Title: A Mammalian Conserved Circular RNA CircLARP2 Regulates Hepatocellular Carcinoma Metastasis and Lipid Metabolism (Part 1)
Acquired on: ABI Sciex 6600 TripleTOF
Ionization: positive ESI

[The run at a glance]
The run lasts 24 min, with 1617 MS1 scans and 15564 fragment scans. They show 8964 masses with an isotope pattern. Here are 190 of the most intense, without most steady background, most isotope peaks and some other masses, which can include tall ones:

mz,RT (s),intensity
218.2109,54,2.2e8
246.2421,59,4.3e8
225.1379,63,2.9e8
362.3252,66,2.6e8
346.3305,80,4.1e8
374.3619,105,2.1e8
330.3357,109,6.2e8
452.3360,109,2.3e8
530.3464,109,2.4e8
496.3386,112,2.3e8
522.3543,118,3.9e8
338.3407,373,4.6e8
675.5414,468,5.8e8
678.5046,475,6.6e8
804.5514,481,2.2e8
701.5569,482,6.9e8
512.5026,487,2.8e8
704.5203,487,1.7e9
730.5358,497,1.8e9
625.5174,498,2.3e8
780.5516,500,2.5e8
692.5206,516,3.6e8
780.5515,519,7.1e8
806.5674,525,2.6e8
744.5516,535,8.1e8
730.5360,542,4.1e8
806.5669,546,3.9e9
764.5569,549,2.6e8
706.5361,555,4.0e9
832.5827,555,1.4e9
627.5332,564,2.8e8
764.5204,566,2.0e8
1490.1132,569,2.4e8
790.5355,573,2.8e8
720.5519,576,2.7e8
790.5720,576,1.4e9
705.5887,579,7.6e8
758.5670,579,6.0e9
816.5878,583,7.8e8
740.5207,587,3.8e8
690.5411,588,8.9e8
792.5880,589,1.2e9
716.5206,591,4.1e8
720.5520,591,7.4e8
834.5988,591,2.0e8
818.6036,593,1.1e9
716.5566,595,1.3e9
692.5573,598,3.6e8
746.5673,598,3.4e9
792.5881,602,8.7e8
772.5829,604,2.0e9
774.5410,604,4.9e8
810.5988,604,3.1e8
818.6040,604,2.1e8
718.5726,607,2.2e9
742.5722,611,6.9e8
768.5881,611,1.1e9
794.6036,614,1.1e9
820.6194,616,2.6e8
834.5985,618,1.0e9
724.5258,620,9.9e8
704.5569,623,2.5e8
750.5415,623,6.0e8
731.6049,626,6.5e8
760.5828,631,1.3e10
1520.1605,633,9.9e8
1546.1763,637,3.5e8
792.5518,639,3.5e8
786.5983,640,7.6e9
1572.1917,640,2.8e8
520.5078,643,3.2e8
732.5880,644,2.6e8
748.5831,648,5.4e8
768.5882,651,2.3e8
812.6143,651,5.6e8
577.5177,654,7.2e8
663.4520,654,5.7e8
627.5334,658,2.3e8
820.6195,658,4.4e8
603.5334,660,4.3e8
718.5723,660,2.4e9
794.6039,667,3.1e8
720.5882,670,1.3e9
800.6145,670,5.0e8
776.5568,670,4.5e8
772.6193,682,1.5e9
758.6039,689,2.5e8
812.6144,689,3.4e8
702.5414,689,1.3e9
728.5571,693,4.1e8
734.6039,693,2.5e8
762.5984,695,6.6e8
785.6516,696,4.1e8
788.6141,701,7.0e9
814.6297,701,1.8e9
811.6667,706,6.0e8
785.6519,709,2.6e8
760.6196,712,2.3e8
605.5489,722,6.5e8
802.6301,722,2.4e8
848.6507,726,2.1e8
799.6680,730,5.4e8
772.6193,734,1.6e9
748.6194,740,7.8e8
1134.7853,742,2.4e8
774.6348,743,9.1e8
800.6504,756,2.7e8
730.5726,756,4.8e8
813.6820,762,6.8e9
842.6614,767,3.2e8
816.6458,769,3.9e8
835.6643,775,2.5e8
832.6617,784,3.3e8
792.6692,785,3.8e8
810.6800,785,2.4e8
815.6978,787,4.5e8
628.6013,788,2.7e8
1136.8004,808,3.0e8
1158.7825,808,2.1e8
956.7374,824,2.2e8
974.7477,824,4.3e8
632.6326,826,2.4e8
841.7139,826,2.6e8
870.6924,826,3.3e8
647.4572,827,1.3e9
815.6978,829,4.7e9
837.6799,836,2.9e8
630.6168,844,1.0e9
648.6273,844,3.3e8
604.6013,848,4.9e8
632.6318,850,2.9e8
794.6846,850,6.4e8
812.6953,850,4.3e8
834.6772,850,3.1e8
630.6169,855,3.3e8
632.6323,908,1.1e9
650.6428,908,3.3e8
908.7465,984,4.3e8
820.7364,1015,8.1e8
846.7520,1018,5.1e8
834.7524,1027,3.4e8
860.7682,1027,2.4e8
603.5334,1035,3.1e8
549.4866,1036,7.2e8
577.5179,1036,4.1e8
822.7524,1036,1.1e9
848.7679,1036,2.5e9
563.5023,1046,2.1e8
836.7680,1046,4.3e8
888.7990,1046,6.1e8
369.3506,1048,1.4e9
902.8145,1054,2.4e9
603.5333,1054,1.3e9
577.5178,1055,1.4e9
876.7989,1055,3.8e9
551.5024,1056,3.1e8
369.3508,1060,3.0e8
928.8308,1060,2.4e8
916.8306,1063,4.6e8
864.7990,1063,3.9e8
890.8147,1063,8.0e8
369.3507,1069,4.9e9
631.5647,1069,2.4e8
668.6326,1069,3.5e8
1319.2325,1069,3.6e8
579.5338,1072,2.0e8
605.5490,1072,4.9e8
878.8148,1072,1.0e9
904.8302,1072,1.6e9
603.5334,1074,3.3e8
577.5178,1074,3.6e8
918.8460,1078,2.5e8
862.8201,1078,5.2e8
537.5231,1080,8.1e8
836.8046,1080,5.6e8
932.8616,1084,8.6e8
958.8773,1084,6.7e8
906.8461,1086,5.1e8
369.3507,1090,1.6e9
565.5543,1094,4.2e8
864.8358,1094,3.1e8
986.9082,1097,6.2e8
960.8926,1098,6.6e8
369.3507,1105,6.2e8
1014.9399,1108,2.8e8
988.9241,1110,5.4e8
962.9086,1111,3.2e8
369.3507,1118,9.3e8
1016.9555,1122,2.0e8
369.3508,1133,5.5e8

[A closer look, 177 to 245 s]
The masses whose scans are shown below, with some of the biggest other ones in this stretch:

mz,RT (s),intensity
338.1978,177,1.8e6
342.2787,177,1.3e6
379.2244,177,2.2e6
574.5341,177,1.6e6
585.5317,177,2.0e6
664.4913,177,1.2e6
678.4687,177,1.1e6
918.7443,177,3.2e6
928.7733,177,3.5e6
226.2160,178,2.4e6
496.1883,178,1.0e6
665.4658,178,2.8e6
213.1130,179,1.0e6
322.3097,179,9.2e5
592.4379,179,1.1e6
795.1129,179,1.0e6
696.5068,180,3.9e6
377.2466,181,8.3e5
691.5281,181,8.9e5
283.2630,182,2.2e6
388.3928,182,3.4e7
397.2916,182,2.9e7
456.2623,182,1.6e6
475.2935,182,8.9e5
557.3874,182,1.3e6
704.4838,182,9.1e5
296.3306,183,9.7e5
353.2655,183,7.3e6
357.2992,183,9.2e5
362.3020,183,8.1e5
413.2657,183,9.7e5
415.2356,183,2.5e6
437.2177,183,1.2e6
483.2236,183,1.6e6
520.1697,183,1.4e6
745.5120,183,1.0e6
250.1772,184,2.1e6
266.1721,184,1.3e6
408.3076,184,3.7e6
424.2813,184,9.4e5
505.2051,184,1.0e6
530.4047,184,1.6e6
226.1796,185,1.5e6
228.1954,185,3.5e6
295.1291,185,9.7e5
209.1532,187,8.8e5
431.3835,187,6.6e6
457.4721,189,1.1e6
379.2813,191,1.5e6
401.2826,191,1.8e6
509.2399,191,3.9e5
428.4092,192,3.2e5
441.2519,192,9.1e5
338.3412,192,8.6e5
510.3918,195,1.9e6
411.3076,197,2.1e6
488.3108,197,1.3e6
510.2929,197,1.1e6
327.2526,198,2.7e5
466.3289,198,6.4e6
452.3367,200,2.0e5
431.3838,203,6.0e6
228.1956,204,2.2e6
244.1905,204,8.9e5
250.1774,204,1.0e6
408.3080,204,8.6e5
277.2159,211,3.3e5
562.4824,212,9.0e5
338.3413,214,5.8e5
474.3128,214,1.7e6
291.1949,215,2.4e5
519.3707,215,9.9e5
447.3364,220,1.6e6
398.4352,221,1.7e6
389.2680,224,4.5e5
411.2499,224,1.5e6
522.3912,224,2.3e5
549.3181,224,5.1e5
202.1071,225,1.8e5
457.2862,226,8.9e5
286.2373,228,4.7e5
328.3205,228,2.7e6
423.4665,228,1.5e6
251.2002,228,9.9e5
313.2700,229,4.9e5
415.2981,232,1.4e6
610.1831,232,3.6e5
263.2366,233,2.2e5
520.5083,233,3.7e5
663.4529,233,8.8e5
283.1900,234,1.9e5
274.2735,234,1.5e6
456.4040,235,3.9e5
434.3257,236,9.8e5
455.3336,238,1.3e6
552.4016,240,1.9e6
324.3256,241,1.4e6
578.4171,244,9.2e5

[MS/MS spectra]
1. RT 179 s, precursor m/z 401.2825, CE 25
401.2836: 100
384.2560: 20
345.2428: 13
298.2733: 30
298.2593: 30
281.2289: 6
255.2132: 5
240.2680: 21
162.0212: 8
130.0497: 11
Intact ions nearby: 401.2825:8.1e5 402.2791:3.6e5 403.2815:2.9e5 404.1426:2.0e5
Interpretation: Ion C21H41N2O3S+, likely [M+H]+ of C21H40N2O3S; structure open.

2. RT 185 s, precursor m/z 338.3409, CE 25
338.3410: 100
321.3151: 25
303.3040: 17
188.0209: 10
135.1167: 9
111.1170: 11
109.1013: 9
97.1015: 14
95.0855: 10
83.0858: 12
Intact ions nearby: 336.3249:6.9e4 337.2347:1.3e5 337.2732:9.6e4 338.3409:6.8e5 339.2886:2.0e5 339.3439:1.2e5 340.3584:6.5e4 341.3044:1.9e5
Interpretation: A weak lead: FA 22:1 amide, C22H43NO, [M+H]+. Confidence 0.61.
Peaks:
  83.0858 C6H11+
  95.0855 C7H11+
  97.1015 C7H13+
  109.1013 C8H13+
  111.1170 C8H15+
  135.1167 C10H15+
  303.3040 C22H39+ (loss of H2O + NH3)
  321.3151 C22H41O+ (loss of NH3)
  338.3410 precursor

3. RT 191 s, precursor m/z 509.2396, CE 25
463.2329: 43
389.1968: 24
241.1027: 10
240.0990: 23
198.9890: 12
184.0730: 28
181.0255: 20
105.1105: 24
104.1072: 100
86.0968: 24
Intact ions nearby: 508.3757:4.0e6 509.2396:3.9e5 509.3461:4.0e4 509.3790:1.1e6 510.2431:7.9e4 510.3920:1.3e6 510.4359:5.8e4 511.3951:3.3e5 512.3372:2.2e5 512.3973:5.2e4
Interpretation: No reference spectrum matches. No formula scored well. Small ions: 104.1072 C5H14NO+, 86.0968 C5H12N+. Possible markers: 104.1072 (choline). The spectrum may be mixed.

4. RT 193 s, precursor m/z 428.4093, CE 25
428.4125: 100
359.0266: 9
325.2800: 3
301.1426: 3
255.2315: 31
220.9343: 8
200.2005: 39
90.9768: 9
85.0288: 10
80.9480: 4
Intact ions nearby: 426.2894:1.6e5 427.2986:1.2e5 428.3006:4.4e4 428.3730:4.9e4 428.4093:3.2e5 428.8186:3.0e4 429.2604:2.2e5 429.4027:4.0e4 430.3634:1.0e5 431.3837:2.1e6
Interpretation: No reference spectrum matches. Candidate ion formulas, none certain: C26H54NO3+, score 0.75. The first would be C26H53NO3 as [M+H]+. Assuming C26H54NO3+: assigned product ions: 255.2315 C16H31O2+, 200.2005 C12H26NO+, 85.0288 C4H5O2+.

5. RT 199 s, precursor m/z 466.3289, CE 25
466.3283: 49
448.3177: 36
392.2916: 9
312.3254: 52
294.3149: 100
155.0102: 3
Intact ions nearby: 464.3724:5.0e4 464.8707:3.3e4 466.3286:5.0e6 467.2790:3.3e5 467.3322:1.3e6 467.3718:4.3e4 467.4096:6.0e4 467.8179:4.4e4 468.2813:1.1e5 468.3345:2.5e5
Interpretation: Ion C23H49NO6P+, likely [M+H]+ of C23H48NO6P; structure open. Confidence 0.98.
Peaks:
  294.3149 C20H40N+
  312.3254 C20H42NO+
  392.2916 C20H43NO4P+ (loss of C3H6O2)
  448.3177 C23H47NO5P+ (loss of H2O)
  466.3283 precursor

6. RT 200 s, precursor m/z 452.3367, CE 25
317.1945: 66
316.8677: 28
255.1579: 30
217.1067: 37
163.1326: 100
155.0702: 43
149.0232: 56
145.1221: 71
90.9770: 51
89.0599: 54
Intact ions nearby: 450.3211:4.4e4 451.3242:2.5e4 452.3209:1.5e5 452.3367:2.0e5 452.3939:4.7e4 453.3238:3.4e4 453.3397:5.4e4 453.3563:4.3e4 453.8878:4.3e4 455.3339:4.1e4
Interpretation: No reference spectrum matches. No formula scored well. Small ions: 163.1326 C8H19O3+, 155.0702 C8H11O3+, 145.1221 C8H17O2+, 89.0599 C4H9O2+. Possible markers: 89.0599 (polyethylene glycol unit).

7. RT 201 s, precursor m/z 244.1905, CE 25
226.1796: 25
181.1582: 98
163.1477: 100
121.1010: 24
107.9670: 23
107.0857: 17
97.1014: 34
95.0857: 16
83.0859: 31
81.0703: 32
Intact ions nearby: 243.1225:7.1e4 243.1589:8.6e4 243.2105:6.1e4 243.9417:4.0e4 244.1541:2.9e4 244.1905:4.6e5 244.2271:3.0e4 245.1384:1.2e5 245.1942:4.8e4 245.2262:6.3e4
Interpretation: Ion formula C13H26NO3+; adduct and structure open. Confidence 1.00.
Peaks:
  81.0703 C6H9+
  83.0859 C6H11+
  95.0857 C7H11+
  97.1014 C7H13+
  107.0857 C8H11+
  121.1010 C9H13+
  163.1477 C12H19+
  181.1582 C12H21O+ (loss of CH5NO2)
  226.1796 C13H24NO2+ (loss of H2O)

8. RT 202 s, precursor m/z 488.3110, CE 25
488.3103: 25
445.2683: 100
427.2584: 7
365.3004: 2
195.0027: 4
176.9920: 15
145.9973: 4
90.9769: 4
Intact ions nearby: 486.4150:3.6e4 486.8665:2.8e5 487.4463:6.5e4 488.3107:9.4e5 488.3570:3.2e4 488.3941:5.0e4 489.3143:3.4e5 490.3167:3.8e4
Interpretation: Appears at about the same time as scan 5, and together they fit one molecule, C23H48NO6P, as [M+H]+ there and [M+Na]+ here. Likely the lipid LPE O-18:1 (C23H48NO6P, [M+Na]+). Confidence 0.72.
Peaks:
  145.9973 C2H6NNaO3P+
  176.9920 C3H7NaO5P+
  427.2584 C21H41NaO5P+ (loss of C2H7NO)
  445.2683 C21H43NaO6P+ (loss of C2H5N)
  488.3103 precursor

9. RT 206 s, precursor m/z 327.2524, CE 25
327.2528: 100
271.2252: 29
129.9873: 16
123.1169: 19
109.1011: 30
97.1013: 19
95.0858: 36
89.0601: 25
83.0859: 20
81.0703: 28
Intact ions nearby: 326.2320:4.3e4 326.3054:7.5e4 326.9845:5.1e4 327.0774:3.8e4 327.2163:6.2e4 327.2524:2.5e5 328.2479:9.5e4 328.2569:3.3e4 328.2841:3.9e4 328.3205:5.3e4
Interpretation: Ion formula C19H35O4+; adduct and structure open. Confidence 0.98.
Peaks:
  81.0703 C6H9+
  83.0859 C6H11+
  95.0858 C7H11+
  97.1013 C7H13+
  109.1011 C8H13+
  123.1169 C9H15+
  327.2528 precursor

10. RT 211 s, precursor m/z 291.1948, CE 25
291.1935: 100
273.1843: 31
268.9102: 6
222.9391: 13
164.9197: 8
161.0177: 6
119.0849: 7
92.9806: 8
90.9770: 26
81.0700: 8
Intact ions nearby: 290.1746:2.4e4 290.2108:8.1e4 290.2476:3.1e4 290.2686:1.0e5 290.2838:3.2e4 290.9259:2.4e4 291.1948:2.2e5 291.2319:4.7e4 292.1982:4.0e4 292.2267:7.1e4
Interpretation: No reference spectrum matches. No formula scored well. Mass differences fit H2O to 273.1843. Small ions: 81.0700 C6H9+.

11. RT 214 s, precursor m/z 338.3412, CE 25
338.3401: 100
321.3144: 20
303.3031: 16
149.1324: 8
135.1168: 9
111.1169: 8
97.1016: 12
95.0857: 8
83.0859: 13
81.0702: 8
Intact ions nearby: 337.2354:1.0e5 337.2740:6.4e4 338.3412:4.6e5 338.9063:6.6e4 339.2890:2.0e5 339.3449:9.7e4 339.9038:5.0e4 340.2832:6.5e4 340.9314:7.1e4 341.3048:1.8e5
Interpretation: Ion formula C22H44NO+; adduct and structure open. Confidence 1.00.
Peaks:
  81.0702 C6H9+
  83.0859 C6H11+
  95.0857 C7H11+
  97.1016 C7H13+
  111.1169 C8H15+
  135.1168 C10H15+
  149.1324 C11H17+
  338.3401 precursor

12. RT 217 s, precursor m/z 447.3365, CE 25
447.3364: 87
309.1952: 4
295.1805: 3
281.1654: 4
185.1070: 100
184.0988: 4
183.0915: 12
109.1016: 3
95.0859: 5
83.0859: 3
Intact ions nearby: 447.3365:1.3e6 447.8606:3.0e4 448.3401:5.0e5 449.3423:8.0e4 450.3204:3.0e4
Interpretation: Ion C30H43N2O+, likely [M+H]+ of C30H42N2O; structure open. Confidence 0.94.
Peaks:
  95.0859 C7H11+
  183.0915 C12H11N2+
  185.1070 C12H13N2+
  447.3364 precursor

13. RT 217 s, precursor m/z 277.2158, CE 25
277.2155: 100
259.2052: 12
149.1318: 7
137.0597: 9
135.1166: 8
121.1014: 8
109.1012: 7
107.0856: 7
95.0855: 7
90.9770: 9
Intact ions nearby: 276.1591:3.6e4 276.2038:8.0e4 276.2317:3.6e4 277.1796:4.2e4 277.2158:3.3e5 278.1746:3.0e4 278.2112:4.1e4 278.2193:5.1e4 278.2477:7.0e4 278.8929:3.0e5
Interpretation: Ion formula C18H29O2+; adduct and structure open. Confidence 1.00.
Peaks:
  95.0855 C7H11+
  107.0856 C8H11+
  109.1012 C8H13+
  121.1014 C9H13+
  135.1166 C10H15+
  137.0597 C8H9O2+
  149.1318 C11H17+
  259.2052 C18H27O+ (loss of H2O)
  277.2155 precursor

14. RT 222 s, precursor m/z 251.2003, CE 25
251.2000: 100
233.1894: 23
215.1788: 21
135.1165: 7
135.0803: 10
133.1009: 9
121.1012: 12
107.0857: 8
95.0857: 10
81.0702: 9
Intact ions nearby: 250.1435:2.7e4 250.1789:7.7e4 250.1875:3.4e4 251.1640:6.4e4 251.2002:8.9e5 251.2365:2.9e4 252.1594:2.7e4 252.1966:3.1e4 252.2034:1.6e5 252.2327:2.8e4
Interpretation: Ion formula C16H27O2+; adduct and structure open. Confidence 1.00.
Peaks:
  81.0702 C6H9+
  95.0857 C7H11+
  107.0857 C8H11+
  121.1012 C9H13+
  133.1009 C10H13+
  135.0803 C9H11O+
  135.1165 C10H15+
  215.1788 C16H23+ (loss of 2 H2O)
  233.1894 C16H25O+ (loss of H2O)
  251.2000 precursor

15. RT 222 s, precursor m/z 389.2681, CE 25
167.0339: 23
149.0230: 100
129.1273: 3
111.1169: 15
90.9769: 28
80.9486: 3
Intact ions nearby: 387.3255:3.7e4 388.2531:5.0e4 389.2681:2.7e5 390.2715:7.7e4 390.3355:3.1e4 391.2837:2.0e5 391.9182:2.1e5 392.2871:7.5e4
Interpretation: Ion formula C24H37O4+; adduct and structure open. Confidence 0.99. Class: Benzene and substituted derivatives.
Peaks:
  111.1169 C8H15+
  149.0230 C8H5O3+
  167.0339 C8H7O4+
Ranked candidates for C24H36O4 [M+H]+:
  2-O-(2-cyclohexylethyl) 1-O-octyl benzene-1,2-dicarboxylate, CCCCCCCCOC(=O)c1ccccc1C(=O)OCCC1CCCCC1, p=0.06
  2-O-(2-ethylcyclohexyl) 1-O-octyl benzene-1,2-dicarboxylate, CCCCCCCCOC(=O)c1ccccc1C(=O)OC1CCCCC1CC, p=0.06
  CCCCC(CC)COC(=O)c1ccccc1C(=O)OCCC1CCCCC1, p=0.06
  none of these, p=0.82

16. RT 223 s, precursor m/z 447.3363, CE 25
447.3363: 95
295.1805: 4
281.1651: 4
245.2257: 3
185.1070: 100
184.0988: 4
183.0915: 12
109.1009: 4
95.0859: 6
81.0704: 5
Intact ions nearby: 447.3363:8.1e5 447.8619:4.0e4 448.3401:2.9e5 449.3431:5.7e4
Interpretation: Ion C30H43N2O+, likely [M+H]+ of C30H42N2O; structure open. Confidence 0.94.
Peaks:
  81.0704 C6H9+
  95.0859 C7H11+
  109.1009 C8H13+
  183.0915 C12H11N2+
  185.1070 C12H13N2+
  281.1651 C18H21N2O+
  447.3363 precursor

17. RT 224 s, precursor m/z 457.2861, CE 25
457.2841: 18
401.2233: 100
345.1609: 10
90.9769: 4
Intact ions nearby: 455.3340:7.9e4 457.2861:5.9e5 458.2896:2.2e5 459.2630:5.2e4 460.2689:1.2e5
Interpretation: Best ion formula, uncertain: C28H42O3P+. Another ion of the same compound would help confirm this. Confidence 0.61.
Peaks:
  345.1609 C20H26O3P+
  401.2233 C24H34O3P+ (loss of C4H8)
  457.2841 precursor

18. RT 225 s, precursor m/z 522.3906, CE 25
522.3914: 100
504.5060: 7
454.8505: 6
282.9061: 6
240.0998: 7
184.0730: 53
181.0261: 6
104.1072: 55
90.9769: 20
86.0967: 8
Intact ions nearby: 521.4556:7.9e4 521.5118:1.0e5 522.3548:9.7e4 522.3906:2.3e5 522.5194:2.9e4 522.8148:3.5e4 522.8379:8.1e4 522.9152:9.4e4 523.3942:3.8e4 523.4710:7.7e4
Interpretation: A weak lead: LPC O-19:1, C27H56NO6P, [M+H]+. This scan alone may not settle the call. Confidence 0.69. The spectrum may be mixed.
Peaks:
  86.0967 C5H12N+
  104.1072 C5H14NO+
  181.0261 C5H10O5P+
  184.0730 C5H15NO4P+
  240.0998 C8H19NO5P+
  522.3914 precursor

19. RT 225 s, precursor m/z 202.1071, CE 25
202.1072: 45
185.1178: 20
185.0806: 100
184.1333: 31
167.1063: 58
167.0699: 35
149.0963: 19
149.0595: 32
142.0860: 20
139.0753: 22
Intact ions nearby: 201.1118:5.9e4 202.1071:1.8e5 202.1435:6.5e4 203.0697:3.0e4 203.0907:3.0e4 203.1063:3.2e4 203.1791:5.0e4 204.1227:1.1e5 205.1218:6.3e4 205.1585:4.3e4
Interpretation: Ion formula C9H16NO4+; adduct and structure open. Confidence 0.99.
Peaks:
  139.0753 C8H11O2+ (loss of CH5NO2)
  149.0595 C9H9O2+ (loss of 2 H2O + NH3)
  167.0699 C9H11O3+ (loss of H2O + NH3)
  185.0806 C9H13O4+ (loss of NH3)
  202.1072 precursor

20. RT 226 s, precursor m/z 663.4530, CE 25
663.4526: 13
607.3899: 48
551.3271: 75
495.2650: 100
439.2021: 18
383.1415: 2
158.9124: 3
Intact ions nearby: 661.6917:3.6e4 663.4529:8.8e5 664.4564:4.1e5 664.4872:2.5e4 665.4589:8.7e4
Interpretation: Neutral formula C42H63O4P ([M+H]+); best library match Tris(2,4-di-tert-butylphenyl)phosphate, SMILES CC(C)(C)c1ccc(OP(=O)(Oc2ccc(C(C)(C)C)cc2C(C)(C)C)Oc2ccc(C(C)(C)C)cc2C(C)(C)C)c(C(C)(C)C)c1.
Peaks:
  383.1415 C22H24O4P+
  495.2650 C30H40O4P+
  551.3271 C34H48O4P+
  607.3899 C38H56O4P+ (loss of C4H8)
  663.4526 precursor

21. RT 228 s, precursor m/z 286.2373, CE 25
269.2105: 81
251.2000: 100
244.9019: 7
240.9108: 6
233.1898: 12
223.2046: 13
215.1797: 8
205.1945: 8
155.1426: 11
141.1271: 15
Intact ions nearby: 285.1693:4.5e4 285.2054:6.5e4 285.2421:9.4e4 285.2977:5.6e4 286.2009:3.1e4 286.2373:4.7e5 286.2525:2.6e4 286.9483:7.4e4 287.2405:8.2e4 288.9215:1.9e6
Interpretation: Ion C16H32NO3+, likely [M+NH4]+ of C16H28O3; structure open. Confidence 0.84.
Peaks:
  141.1271 C9H17O+
  155.1426 C10H19O+
  205.1945 C15H25+
  215.1797 C16H23+
  233.1898 C16H25O+ (loss of 2 H2O + NH3)
  251.2000 C16H27O2+ (loss of H2O + NH3)
  269.2105 C16H29O3+ (loss of NH3)

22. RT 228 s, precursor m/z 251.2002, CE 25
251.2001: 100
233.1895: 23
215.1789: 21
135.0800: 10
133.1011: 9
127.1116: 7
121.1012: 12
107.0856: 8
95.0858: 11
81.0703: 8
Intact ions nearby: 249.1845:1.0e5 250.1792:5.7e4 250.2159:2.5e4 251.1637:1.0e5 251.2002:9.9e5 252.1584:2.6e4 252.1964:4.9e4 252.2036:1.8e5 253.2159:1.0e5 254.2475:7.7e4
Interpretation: Ion formula C16H27O2+; adduct and structure open. Confidence 1.00.
Peaks:
  81.0703 C6H9+
  95.0858 C7H11+
  107.0856 C8H11+
  121.1012 C9H13+
  127.1116 C8H15O+
  133.1011 C10H13+
  135.0800 C9H11O+
  215.1789 C16H23+ (loss of 2 H2O)
  233.1895 C16H25O+ (loss of H2O)
  251.2001 precursor

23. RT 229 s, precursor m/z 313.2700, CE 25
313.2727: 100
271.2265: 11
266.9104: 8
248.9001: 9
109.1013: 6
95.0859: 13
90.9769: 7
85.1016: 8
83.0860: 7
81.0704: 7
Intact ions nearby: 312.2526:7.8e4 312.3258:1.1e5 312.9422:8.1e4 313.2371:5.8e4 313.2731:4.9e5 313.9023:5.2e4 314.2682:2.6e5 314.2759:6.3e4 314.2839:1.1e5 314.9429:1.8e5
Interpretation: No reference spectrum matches. No formula scored well. Small ions: 109.1013 C8H13+, 95.0859 C7H11+, 85.1016 C6H13+, 83.0860 C6H11+, 81.0704 C6H9+.

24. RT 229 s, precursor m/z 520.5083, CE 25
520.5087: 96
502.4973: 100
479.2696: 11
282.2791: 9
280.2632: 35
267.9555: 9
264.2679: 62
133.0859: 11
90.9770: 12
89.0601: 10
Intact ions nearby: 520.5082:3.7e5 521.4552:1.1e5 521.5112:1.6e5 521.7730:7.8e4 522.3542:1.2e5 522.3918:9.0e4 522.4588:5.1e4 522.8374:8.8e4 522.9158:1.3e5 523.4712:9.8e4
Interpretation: The fragments point to ceramide: Cer 18:1;O2/16:0, C34H67NO3, [M+H-H2O]+.
Peaks:
  264.2679 C18H34N+
  280.2632 C18H34NO+
  282.2791 C18H36NO+
  502.4973 C34H64NO+ (loss of H2O)
  520.5087 precursor

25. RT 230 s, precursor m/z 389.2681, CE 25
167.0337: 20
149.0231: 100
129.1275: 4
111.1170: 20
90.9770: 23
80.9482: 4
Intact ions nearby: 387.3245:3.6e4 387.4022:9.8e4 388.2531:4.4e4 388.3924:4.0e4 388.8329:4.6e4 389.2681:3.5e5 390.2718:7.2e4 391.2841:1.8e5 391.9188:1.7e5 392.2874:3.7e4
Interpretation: Ion formula C24H37O4+; adduct and structure open. Confidence 0.99. Class: Benzene and substituted derivatives.
Peaks:
  111.1170 C8H15+
  149.0231 C8H5O3+
  167.0337 C8H7O4+
Ranked candidates for C24H36O4 [M+H]+:
  2-O-(2-cyclohexylethyl) 1-O-octyl benzene-1,2-dicarboxylate, CCCCCCCCOC(=O)c1ccccc1C(=O)OCCC1CCCCC1, p=0.06
  2-O-(2-ethylcyclohexyl) 1-O-octyl benzene-1,2-dicarboxylate, CCCCCCCCOC(=O)c1ccccc1C(=O)OC1CCCCC1CC, p=0.06
  CCCCC(CC)COC(=O)c1ccccc1C(=O)OCCC1CCCCC1, p=0.06
  none of these, p=0.82

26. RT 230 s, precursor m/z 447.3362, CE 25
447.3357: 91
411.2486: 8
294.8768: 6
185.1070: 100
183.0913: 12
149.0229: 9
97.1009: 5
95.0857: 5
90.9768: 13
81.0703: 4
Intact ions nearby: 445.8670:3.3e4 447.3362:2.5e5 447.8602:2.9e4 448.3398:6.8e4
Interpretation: Ion C30H43N2O+, likely [M+H]+ of C30H42N2O; structure open. Confidence 0.90. Class: Benzene and substituted derivatives.
Peaks:
  81.0703 C6H9+
  95.0857 C7H11+
  97.1009 C7H13+
  183.0913 C12H11N2+
  185.1070 C12H13N2+
  447.3357 precursor

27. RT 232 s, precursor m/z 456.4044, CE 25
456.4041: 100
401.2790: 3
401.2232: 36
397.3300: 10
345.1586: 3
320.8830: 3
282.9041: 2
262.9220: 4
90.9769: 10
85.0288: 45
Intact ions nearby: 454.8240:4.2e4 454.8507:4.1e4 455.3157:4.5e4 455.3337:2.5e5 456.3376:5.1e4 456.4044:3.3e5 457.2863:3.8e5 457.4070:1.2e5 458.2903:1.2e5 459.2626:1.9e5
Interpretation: acylcarnitine; CAR 20:0; C27H53NO4; [M+H]+.
Peaks:
  85.0288 C4H5O2+
  456.4041 precursor

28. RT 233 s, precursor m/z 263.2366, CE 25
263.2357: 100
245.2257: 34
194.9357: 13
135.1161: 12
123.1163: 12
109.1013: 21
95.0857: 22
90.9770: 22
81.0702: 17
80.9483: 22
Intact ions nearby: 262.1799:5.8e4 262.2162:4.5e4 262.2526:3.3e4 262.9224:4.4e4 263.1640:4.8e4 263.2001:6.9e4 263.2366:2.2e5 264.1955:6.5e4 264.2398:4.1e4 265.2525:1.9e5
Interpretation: Ion formula C18H31O+; adduct and structure open. Confidence 1.00.
Peaks:
  81.0702 C6H9+
  95.0857 C7H11+
  109.1013 C8H13+
  123.1163 C9H15+
  135.1161 C10H15+
  245.2257 C18H29+ (loss of H2O)
  263.2357 precursor

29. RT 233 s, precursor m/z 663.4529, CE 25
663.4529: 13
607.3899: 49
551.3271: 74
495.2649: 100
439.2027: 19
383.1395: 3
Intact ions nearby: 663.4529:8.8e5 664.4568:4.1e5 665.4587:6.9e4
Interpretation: Putatively Tris(2,4-di-tert-butylphenyl)phosphate (C42H63O4P, [M+H]+): CC(C)(C)c1ccc(OP(=O)(Oc2ccc(C(C)(C)C)cc2C(C)(C)C)Oc2ccc(C(C)(C)C)cc2C(C)(C)C)c(C(C)(C)C)c1.
Peaks:
  439.2027 C26H32O4P+
  495.2649 C30H40O4P+
  607.3899 C38H56O4P+ (loss of C4H8)
  663.4529 precursor

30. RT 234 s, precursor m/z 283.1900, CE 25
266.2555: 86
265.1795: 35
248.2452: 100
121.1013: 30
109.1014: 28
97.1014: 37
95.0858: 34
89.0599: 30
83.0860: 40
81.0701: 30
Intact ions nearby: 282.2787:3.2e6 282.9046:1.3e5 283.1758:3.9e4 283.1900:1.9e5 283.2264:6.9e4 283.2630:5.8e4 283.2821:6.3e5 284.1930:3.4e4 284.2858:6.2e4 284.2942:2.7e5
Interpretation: Best ion formula, uncertain: C16H27O4+. The spectrum may be mixed.

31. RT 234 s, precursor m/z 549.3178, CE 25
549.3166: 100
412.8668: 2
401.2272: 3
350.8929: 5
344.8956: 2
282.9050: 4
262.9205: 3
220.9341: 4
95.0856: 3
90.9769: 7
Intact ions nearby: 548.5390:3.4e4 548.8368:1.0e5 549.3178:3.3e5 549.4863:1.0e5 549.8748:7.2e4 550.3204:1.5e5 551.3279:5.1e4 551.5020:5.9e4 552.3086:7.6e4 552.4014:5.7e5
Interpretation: Best ion formula, uncertain: C32H46NaO6+. Another ion of the same compound would help confirm this.

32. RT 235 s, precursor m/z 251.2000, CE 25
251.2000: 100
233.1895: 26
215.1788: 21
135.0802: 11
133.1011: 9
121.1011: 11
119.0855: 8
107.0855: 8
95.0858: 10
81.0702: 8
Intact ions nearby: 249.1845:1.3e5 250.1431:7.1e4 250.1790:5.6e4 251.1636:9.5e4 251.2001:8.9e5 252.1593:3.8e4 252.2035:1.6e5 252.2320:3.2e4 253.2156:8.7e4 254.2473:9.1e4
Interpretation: Ion formula C16H27O2+; adduct and structure open. Confidence 1.00.
Peaks:
  81.0702 C6H9+
  95.0858 C7H11+
  107.0855 C8H11+
  119.0855 C9H11+
  121.1011 C9H13+
  133.1011 C10H13+
  135.0802 C9H11O+
  215.1788 C16H23+ (loss of 2 H2O)
  233.1895 C16H25O+ (loss of H2O)
  251.2000 precursor

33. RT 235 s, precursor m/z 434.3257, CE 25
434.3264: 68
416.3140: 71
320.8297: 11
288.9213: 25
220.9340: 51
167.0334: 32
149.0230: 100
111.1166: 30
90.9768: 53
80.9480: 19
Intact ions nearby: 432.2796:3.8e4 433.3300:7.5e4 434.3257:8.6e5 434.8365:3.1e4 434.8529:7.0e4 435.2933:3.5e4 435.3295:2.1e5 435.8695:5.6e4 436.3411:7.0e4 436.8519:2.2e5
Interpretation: Ion formula C26H44NO4+; adduct and structure open.

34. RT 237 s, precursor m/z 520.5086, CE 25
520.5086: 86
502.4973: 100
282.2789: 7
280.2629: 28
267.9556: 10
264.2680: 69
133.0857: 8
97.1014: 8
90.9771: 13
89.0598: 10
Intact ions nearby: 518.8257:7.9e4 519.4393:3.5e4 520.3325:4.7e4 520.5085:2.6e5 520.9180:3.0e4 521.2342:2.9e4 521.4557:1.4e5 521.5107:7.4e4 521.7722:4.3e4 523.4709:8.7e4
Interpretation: ceramide; Cer 18:1;O2/16:0; C34H67NO3; [M+H-H2O]+. Double-bond positions are not determined.
Peaks:
  97.1014 C7H13+
  264.2680 C18H34N+
  280.2629 C18H34NO+
  282.2789 C18H36NO+
  502.4973 C34H64NO+ (loss of H2O)
  520.5086 precursor

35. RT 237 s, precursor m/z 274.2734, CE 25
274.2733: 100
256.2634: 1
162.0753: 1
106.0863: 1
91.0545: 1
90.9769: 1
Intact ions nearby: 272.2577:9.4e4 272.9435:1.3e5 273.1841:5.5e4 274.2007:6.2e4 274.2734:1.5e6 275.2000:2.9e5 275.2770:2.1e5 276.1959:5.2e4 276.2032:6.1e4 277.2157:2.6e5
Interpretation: Ion formula C16H36NO2+; adduct and structure open.

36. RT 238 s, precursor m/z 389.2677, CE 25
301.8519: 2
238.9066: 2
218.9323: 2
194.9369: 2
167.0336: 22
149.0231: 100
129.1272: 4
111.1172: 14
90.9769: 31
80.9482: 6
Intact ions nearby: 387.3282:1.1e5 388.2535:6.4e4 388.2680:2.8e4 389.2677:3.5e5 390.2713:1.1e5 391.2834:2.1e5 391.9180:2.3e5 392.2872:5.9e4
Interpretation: Ion formula C24H37O4+; adduct and structure open. Confidence 0.99. Class: Benzene and substituted derivatives.
Peaks:
  111.1172 C8H15+
  129.1272 C8H17O+
  149.0231 C8H5O3+
  167.0336 C8H7O4+
Ranked candidates for C24H36O4 [M+H]+:
  2-O-(2-cyclohexylethyl) 1-O-octyl benzene-1,2-dicarboxylate, CCCCCCCCOC(=O)c1ccccc1C(=O)OCCC1CCCCC1, p=0.06
  2-O-(2-ethylcyclohexyl) 1-O-octyl benzene-1,2-dicarboxylate, CCCCCCCCOC(=O)c1ccccc1C(=O)OC1CCCCC1CC, p=0.06
  CCCCC(CC)COC(=O)c1ccccc1C(=O)OCCC1CCCCC1, p=0.06
  none of these, p=0.82

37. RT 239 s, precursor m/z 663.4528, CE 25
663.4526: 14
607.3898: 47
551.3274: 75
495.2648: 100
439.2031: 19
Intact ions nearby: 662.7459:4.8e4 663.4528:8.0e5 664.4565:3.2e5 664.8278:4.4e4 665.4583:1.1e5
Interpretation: Neutral formula C42H63O4P ([M+H]+); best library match Tris(2,4-di-tert-butylphenyl)phosphate, SMILES CC(C)(C)c1ccc(OP(=O)(Oc2ccc(C(C)(C)C)cc2C(C)(C)C)Oc2ccc(C(C)(C)C)cc2C(C)(C)C)c(C(C)(C)C)c1. A positional isomer or stereoisomer could give the same spectrum.
Peaks:
  439.2031 C26H32O4P+
  495.2648 C30H40O4P+
  551.3274 C34H48O4P+
  607.3898 C38H56O4P+ (loss of C4H8)
  663.4526 precursor

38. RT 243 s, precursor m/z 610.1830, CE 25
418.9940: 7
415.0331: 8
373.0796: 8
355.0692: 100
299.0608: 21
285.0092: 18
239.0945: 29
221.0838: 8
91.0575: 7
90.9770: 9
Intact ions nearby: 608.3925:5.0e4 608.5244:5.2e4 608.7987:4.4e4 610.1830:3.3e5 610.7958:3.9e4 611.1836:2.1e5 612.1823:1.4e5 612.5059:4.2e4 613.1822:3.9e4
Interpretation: Likely siloxane background ion. Confidence 0.95.

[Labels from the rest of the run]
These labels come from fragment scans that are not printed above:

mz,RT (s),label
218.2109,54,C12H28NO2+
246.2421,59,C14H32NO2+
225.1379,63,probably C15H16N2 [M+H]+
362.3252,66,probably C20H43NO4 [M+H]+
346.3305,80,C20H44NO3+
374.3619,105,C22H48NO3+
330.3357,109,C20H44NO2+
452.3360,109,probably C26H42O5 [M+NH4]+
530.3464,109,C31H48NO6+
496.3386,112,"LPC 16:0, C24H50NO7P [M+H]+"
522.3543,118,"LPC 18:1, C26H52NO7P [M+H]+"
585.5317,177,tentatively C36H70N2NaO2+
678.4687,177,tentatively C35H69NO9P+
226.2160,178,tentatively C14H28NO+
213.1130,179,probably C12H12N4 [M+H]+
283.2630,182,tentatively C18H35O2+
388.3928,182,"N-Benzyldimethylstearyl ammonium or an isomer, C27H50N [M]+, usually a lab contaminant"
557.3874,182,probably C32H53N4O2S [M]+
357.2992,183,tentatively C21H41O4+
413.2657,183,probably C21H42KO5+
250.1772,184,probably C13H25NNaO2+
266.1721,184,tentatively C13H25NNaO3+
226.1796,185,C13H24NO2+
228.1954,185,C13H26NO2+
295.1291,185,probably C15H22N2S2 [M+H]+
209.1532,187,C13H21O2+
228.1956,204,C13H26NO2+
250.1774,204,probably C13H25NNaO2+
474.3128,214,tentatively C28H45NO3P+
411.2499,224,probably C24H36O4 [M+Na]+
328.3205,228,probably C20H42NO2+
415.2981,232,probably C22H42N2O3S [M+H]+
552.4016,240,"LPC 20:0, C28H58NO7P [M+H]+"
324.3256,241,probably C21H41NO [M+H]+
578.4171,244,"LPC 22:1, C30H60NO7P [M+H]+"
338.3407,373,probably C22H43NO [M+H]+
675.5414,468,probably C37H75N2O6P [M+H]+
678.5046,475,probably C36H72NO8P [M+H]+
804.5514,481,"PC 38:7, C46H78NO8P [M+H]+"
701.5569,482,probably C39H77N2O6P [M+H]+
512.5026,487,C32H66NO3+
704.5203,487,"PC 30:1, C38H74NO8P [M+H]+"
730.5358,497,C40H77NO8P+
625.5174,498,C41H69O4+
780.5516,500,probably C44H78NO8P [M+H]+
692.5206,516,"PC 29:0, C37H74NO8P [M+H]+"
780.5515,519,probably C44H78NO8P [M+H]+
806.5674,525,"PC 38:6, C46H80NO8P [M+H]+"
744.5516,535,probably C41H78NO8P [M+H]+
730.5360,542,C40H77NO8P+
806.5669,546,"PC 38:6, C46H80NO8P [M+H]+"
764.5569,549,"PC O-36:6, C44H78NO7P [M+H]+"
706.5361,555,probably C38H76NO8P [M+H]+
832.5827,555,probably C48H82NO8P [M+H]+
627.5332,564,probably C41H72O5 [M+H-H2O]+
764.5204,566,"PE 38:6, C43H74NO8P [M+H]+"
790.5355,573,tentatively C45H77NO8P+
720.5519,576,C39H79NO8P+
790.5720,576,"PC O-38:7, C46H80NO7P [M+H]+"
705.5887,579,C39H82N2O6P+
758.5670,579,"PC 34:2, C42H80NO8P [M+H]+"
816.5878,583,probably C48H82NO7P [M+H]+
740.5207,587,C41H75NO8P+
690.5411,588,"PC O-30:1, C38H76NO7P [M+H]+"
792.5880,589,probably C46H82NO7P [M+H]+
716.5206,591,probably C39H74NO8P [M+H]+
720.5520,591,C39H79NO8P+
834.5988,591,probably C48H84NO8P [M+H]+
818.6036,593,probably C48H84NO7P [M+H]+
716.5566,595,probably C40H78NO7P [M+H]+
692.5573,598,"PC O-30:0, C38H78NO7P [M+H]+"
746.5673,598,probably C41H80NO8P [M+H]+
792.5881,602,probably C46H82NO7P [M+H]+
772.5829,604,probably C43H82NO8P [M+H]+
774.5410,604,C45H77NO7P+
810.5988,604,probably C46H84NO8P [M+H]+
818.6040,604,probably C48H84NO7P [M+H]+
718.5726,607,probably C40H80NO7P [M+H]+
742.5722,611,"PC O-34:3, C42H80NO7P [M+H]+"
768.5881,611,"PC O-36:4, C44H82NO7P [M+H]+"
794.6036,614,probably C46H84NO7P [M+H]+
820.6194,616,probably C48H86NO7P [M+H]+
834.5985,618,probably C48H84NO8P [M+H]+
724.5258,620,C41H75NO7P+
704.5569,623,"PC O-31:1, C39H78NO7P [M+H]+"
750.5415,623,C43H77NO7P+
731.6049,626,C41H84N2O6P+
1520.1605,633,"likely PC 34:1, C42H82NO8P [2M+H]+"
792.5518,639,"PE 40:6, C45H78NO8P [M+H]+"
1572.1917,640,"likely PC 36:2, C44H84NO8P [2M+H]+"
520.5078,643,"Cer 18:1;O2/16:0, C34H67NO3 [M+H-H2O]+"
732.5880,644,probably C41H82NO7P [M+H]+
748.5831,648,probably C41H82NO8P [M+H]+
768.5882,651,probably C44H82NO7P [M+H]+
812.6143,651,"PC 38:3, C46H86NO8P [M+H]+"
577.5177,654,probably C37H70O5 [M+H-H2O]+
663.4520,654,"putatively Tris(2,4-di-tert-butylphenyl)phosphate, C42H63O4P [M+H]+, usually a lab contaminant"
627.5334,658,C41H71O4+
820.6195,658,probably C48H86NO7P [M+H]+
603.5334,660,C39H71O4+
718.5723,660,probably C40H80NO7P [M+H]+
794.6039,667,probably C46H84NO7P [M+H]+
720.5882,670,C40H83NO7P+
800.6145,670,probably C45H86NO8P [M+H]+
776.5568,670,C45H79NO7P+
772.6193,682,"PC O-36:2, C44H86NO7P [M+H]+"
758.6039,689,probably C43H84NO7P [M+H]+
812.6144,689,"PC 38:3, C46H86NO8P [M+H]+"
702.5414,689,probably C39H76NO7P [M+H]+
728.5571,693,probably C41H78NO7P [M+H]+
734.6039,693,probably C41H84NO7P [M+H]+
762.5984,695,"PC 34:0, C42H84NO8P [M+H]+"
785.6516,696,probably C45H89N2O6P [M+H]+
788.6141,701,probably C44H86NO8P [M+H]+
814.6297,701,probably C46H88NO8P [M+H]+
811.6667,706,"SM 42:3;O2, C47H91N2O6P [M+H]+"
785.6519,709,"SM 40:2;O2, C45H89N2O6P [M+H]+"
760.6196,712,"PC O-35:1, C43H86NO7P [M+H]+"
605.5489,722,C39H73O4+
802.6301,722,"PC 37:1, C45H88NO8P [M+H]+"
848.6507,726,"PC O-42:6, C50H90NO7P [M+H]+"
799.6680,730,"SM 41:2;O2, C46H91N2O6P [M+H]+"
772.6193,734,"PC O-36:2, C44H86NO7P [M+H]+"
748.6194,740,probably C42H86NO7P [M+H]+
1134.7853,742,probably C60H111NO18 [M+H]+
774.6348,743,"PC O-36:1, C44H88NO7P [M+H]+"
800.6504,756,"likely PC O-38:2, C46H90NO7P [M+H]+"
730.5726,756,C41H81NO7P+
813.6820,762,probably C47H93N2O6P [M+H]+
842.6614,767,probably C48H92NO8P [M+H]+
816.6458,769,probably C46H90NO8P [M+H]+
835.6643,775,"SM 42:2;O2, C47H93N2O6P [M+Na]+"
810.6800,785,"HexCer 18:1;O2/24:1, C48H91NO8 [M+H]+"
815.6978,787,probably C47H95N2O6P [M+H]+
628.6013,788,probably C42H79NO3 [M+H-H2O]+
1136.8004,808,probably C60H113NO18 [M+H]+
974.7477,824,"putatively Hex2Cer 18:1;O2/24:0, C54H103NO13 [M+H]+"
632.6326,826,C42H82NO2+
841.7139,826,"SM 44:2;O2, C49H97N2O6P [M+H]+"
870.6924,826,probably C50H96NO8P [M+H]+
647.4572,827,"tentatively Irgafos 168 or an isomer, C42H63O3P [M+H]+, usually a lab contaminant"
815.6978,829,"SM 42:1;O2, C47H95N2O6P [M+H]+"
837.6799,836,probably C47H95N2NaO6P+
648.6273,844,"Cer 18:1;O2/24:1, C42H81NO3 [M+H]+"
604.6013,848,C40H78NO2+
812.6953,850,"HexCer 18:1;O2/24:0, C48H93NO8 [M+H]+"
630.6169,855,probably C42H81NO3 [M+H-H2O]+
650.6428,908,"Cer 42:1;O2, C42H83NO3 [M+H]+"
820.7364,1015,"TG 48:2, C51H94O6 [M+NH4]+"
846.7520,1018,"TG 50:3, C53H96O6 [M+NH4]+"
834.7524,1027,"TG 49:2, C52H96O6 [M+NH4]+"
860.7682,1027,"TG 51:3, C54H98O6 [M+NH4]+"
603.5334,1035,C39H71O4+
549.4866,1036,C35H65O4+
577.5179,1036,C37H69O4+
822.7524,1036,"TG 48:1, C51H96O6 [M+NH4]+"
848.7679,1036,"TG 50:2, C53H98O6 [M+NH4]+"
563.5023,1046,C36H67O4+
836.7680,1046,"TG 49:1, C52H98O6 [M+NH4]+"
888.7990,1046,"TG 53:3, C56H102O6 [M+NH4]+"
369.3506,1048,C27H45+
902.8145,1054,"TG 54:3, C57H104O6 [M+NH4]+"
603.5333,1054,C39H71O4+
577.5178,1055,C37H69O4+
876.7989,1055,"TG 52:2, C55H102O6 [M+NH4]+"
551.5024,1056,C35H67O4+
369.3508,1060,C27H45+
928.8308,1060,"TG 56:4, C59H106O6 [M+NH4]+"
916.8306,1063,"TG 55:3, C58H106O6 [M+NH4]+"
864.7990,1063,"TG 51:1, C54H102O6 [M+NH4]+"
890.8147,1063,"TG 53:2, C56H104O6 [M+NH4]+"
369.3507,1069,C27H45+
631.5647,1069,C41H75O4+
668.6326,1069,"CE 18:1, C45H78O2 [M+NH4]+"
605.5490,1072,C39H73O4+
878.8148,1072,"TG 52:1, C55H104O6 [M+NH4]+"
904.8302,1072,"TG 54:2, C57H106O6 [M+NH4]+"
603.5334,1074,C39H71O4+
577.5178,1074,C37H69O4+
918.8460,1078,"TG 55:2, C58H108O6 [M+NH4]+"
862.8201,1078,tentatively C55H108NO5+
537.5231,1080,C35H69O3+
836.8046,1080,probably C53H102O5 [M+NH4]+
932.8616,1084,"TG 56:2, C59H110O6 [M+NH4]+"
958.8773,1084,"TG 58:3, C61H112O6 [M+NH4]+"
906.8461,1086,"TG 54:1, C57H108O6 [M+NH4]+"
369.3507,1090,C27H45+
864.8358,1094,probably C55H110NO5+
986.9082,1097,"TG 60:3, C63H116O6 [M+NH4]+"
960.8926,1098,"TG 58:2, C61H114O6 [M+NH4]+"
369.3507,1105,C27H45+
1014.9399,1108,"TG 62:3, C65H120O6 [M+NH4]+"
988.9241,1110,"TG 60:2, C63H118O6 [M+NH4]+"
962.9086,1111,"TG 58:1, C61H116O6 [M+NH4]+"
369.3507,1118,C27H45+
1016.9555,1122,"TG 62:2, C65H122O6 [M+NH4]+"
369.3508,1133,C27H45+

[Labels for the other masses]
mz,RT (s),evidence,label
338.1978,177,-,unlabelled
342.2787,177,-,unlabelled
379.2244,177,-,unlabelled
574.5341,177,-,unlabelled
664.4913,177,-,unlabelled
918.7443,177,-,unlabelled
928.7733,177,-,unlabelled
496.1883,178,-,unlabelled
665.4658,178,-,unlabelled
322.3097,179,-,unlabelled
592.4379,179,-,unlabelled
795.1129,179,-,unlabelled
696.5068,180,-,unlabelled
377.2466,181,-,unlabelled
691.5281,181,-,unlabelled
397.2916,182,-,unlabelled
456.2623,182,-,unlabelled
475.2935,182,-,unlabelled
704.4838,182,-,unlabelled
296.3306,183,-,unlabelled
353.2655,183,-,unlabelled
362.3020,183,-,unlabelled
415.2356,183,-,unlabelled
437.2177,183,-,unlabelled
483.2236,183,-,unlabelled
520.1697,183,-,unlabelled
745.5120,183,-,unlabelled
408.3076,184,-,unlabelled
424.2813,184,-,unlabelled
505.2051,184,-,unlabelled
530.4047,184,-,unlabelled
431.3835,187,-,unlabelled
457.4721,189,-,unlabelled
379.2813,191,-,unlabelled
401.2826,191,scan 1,probably C21H40N2O3S [M+H]+
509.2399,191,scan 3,unlabelled
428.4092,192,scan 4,unlabelled
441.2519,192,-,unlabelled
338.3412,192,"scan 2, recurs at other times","tentatively FA 22:1 amide, C22H43NO [M+H]+, usually a lab contaminant (perhaps background, or a peak's tail)"
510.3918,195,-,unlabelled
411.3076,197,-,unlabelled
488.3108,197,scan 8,"likely LPE O-18:1, C23H48NO6P [M+Na]+"
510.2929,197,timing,probably [M+2Na-H]+ of the molecule that gives 488.3108 (likely LPE O-18:1)
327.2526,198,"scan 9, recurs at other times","C19H35O4+ (perhaps background, or a peak's tail)"
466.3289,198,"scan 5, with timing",probably [M+H]+ of the molecule that gives 488.3108 (likely LPE O-18:1)
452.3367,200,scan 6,unlabelled
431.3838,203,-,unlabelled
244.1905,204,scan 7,C13H26NO3+
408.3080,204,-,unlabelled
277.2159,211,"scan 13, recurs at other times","C18H29O2+ (perhaps background, or a peak's tail)"
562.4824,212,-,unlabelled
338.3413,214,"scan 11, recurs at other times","C22H44NO+ (perhaps background, or a peak's tail)"
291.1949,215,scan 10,unlabelled
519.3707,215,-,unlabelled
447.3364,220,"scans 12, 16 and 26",probably C30H42N2O [M+H]+
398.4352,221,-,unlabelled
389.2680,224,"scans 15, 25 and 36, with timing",probably [M+H]+ of the molecule that gives 411.2499 (C24H36O4)
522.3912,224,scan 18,"tentatively LPC O-19:1, C27H56NO6P [M+H]+ (the spectrum may be mixed)"
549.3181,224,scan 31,tentatively C32H46NaO6+
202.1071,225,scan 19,C9H16NO4+
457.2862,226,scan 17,tentatively C28H42O3P+
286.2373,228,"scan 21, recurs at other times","probably C16H28O3 [M+NH4]+ (perhaps background, or a peak's tail)"
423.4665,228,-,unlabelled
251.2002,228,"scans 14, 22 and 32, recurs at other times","C16H27O2+ (perhaps background, or a peak's tail)"
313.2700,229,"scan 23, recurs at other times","unlabelled (perhaps background, or a peak's tail)"
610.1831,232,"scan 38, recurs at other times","probably a siloxane background ion (perhaps background, or a peak's tail)"
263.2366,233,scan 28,C18H31O+
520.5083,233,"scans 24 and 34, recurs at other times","Cer 18:1;O2/16:0, C34H67NO3 [M+H-H2O]+ (perhaps background, or a peak's tail)"
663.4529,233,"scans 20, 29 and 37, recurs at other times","putatively Tris(2,4-di-tert-butylphenyl)phosphate, C42H63O4P [M+H]+, usually a lab contaminant (perhaps background, or a peak's tail)"
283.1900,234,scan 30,tentatively C16H27O4+ (the spectrum may be mixed)
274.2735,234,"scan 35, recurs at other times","probably C16H36NO2+ (perhaps background, or a peak's tail)"
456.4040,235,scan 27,"CAR 20:0, C27H53NO4 [M+H]+"
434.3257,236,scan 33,probably C26H44NO4+
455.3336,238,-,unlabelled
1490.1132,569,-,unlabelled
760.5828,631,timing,probably [M+H]+ of the molecule that gives 1520.1605 (likely PC 34:1)
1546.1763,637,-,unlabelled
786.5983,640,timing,probably [M+H]+ of the molecule that gives 1572.1917 (likely PC 36:2)
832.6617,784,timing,probably [M+Na]+ of the molecule that gives 810.6800 (HexCer 18:1;O2/24:1)
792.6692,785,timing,probably [M+H-H2O]+ of the molecule that gives 810.6800 (HexCer 18:1;O2/24:1)
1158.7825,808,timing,probably [M+Na]+ of the molecule that gives 1136.8004 (C60H113NO18)
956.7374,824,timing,probably [M+H-H2O]+ of the molecule that gives 974.7477 (putatively Hex2Cer 18:1;O2/24:0)
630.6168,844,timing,probably [M+H-H2O]+ of the molecule that gives 648.6273 (Cer 18:1;O2/24:1)
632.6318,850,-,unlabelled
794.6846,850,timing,probably [M+H-H2O]+ of the molecule that gives 812.6953 (HexCer 18:1;O2/24:0)
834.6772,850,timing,probably [M+Na]+ of the molecule that gives 812.6953 (HexCer 18:1;O2/24:0)
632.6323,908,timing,probably [M+H-H2O]+ of the molecule that gives 650.6428 (Cer 42:1;O2)
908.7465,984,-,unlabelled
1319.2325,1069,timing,probably [2M+NH4]+ of the molecule that gives 668.6326 (CE 18:1)
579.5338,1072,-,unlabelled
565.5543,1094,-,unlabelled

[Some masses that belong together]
- At 197 s, 3 masses probably come from one molecule, likely LPE O-18:1 (C23H48NO6P): 488.3108 [M+Na]+, 466.3289 [M+H]+ and 510.2929 [M+2Na-H]+.
- At 224 s, 2 masses probably come from one molecule, C24H36O4: 411.2499 [M+Na]+ and 389.2680 [M+H]+.
- At 633 s, 2 masses probably come from one molecule, likely PC 34:1 (C42H82NO8P): 1520.1605 [2M+H]+ and 760.5828 [M+H]+.
- At 640 s, 2 masses probably come from one molecule, likely PC 36:2 (C44H84NO8P): 1572.1917 [2M+H]+ and 786.5983 [M+H]+.
- At 785 s, 3 masses probably come from one molecule, HexCer 18:1;O2/24:1 (C48H91NO8): 810.6800 [M+H]+, 832.6617 [M+Na]+ and 792.6692 [M+H-H2O]+.
- At 808 s, 2 masses probably come from one molecule, C60H113NO18: 1136.8004 [M+H]+ and 1158.7825 [M+Na]+.
- At 824 s, 2 masses probably come from one molecule, putatively Hex2Cer 18:1;O2/24:0 (C54H103NO13): 974.7477 [M+H]+ and 956.7374 [M+H-H2O]+.
- At 844 s, 2 masses probably come from one molecule, Cer 18:1;O2/24:1 (C42H81NO3): 648.6273 [M+H]+ and 630.6168 [M+H-H2O]+.
- At 850 s, 3 masses probably come from one molecule, HexCer 18:1;O2/24:0 (C48H93NO8): 812.6953 [M+H]+, 834.6772 [M+Na]+ and 794.6846 [M+H-H2O]+.
- At 908 s, 2 masses probably come from one molecule, Cer 42:1;O2 (C42H83NO3): 650.6428 [M+H]+ and 632.6323 [M+H-H2O]+.
- At 1069 s, 2 masses probably come from one molecule, CE 18:1 (C45H78O2): 668.6326 [M+NH4]+ and 1319.2325 [2M+NH4]+.